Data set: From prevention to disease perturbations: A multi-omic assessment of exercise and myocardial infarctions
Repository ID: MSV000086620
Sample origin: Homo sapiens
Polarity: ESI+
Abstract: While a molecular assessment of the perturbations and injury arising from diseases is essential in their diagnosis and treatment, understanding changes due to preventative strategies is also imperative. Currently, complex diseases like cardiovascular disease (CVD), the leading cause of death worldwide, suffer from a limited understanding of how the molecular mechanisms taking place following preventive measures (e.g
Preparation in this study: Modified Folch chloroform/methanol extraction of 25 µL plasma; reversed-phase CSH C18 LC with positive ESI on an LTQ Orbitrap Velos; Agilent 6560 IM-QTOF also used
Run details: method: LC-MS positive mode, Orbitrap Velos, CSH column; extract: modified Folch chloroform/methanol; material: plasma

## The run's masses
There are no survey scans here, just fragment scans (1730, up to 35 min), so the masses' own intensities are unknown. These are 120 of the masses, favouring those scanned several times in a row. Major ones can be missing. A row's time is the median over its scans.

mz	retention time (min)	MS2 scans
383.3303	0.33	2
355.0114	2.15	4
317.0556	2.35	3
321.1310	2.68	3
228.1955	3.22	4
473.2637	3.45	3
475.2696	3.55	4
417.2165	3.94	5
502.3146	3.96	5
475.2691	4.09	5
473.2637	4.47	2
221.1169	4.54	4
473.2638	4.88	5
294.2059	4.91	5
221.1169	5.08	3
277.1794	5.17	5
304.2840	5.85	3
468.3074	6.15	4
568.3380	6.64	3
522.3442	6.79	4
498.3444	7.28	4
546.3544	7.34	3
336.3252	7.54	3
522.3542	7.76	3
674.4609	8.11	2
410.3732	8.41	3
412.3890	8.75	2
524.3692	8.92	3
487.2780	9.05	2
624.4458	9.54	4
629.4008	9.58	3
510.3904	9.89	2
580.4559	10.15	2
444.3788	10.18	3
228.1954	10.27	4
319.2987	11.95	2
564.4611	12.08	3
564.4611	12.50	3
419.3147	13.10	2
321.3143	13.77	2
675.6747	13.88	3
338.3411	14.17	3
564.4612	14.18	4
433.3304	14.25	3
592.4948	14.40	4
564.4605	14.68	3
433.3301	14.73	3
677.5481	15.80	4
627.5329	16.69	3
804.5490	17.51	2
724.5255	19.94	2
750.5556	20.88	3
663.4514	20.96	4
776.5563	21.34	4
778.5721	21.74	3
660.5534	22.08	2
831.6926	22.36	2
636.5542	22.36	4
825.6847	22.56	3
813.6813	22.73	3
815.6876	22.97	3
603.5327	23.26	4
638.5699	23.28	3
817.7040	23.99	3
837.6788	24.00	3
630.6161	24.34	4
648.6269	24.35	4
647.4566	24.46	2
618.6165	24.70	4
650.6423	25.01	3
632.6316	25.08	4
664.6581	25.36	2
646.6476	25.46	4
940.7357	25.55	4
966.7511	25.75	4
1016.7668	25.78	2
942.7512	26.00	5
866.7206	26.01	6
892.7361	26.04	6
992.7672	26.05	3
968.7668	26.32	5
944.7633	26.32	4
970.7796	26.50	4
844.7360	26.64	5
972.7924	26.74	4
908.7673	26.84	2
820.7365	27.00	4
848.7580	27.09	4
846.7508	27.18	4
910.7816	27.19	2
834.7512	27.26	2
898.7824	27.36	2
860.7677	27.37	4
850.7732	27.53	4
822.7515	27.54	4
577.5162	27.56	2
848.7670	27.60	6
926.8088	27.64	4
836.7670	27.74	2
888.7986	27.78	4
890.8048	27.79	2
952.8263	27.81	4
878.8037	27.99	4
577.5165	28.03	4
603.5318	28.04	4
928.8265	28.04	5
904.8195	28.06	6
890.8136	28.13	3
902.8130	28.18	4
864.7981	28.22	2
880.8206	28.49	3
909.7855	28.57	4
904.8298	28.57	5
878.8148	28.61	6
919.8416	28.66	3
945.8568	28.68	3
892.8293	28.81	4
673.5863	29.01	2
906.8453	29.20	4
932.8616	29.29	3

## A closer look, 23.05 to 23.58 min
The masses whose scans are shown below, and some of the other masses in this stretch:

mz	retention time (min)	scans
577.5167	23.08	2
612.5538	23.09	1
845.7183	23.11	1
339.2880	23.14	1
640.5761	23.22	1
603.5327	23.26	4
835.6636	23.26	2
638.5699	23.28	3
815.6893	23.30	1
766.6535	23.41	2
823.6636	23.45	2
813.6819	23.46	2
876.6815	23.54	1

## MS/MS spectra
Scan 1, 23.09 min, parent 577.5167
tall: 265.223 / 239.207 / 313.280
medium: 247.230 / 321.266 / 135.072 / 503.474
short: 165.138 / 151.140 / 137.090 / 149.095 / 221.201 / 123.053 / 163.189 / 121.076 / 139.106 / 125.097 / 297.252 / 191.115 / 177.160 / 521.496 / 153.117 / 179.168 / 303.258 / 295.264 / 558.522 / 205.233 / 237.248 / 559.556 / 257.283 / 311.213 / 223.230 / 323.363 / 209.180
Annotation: Composition C37H69O4+; not identified further. A better scan would help confirm this. Some main peaks are unassigned, so the spectrum may be mixed.

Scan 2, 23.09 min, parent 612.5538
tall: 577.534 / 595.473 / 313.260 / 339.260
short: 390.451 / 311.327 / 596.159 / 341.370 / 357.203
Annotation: Best ion formula, uncertain: C37H74NO5+. A better scan would help confirm this.

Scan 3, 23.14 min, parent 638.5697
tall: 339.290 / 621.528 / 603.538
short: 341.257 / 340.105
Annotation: Likely formula C39H72O5 ([M+NH4]+, ion C39H76NO5+).

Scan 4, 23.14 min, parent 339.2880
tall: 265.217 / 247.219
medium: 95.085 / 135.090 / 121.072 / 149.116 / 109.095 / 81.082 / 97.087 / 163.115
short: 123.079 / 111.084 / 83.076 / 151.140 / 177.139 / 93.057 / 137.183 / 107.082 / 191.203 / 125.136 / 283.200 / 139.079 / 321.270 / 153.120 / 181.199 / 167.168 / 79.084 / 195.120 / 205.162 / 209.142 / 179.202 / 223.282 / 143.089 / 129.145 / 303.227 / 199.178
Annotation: Best ion formula, uncertain: C21H39O3+. Possibly formed in the source.

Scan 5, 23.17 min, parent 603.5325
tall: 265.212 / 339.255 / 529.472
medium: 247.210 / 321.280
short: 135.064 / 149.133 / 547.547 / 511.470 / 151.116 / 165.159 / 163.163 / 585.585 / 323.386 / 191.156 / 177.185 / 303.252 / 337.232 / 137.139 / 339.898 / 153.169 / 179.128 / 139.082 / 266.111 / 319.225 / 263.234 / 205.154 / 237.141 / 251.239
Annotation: Comes out with scan 3, and the two masses fit one molecule, C39H72O5, as [M+NH4]+ there and [M+H-H2O]+ here. The ion is then C39H71O4+.

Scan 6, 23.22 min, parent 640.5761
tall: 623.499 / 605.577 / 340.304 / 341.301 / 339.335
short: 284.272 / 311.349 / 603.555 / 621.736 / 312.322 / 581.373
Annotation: Best ion formula, uncertain: C39H76NO5+. What was isolated is the M+2 isotope of that ion.

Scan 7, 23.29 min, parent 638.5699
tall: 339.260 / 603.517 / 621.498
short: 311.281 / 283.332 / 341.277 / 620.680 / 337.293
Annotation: Best ion formula, uncertain: C39H76NO5+. Some main peaks are unassigned, so the spectrum may be mixed.

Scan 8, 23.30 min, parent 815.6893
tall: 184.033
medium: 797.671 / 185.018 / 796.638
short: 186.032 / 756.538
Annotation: Best ion formula, uncertain: C47H94N2O6P+. What was isolated is the M+2 isotope of that ion.

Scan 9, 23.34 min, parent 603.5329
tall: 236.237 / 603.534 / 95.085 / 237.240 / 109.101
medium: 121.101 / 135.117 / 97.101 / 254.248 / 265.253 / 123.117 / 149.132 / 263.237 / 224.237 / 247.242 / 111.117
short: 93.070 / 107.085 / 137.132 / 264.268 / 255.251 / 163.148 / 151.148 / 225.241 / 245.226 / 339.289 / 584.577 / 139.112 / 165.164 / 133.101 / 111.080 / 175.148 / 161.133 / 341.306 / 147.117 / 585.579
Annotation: This mass peaks at the same time as that of scan 3, and together they fit one molecule, C39H72O5, as [M+NH4]+ there and [M+H-H2O]+ here. The ion is then C39H71O4+.
Peaks: 603.534 C39H71O4+ precursor | 339.289 C21H39O3+ | 265.253 C18H33O+ | 263.237 C18H31O+ | 247.242 C18H31+ | 245.226 C18H29+ | 163.148 C12H19+ | 151.148 C11H19+ | 149.132 C11H17+ | 137.132 C10H17+ | 135.117 C10H15+ | 123.117 C9H15+ | 121.101 C9H13+ | 111.117 C8H15+ | 109.101 C8H13+ | 107.085 C8H11+ | 97.101 C7H13+ | 95.085 C7H11+ | 93.070 C7H9+

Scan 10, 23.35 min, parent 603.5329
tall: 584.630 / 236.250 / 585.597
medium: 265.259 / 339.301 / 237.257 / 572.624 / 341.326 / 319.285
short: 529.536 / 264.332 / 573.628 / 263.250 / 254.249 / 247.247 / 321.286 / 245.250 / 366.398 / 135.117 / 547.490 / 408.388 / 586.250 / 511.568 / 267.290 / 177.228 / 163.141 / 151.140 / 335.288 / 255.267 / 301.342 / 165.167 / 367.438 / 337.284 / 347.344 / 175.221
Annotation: This mass peaks at the same time as that of scan 3, and the two masses fit one molecule, C39H72O5, as [M+NH4]+ there and [M+H-H2O]+ here. The ion is then C39H71O4+.

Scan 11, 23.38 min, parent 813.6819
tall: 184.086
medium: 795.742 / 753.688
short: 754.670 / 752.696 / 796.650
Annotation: Likely the lipid SM 42:2;O2 (C47H93N2O6P, [M+H]+). Estimated probability 0.72.

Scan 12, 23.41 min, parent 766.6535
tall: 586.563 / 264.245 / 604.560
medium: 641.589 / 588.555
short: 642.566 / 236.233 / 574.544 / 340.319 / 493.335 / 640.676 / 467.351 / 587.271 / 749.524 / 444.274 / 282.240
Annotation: Composition C46H88NO7+; not identified further. A better scan would help confirm this.

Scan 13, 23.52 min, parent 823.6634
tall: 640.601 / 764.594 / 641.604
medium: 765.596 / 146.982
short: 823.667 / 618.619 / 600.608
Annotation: Likely formula C46H93N2O6P ([M+Na]+, ion C46H93N2NaO6P+). Estimated probability 0.90. Class: Sphingolipids.
Peaks: 823.667 C46H93N2NaO6P+ precursor | 764.594 C43H84NNaO6P+ (loss of C3H9N) | 146.982 C2H5NaO4P+

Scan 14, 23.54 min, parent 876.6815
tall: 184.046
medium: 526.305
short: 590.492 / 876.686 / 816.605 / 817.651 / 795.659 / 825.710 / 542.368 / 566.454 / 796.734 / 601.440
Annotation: Best ion formula, uncertain: C52H95NO7P+. A better scan would help confirm this.

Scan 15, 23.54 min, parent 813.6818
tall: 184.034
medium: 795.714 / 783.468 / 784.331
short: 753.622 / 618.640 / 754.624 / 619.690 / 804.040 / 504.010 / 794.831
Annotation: Best ion formula, uncertain: C47H94N2O6P+. A better scan would help confirm this. Some main peaks are unassigned, so the spectrum may be mixed.

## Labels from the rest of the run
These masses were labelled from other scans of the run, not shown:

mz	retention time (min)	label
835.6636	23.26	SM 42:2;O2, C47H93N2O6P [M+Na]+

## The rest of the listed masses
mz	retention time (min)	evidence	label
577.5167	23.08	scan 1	probably C37H69O4+ (the spectrum may be mixed)
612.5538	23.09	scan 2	tentatively C37H74NO5+
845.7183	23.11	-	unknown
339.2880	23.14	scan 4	tentatively C21H39O3+
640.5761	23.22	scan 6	perhaps an isotope peak of C39H76NO5+
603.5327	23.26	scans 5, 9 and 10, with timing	probably [M+H-H2O]+ of the molecule that gives 638.5699 (C39H72O5)
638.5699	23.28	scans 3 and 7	probably C39H72O5 [M+NH4]+
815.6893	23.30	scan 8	perhaps an isotope peak of C47H94N2O6P+
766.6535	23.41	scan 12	probably C46H88NO7+
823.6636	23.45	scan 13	probably C46H93N2O6P [M+Na]+
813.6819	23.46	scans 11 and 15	likely SM 42:2;O2, C47H93N2O6P [M+H]+
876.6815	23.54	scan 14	tentatively C52H95NO7P+

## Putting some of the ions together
- At 23.28 min, 2 masses probably come from one molecule, C39H72O5: 638.5699 [M+NH4]+ and 603.5327 [M+H-H2O]+.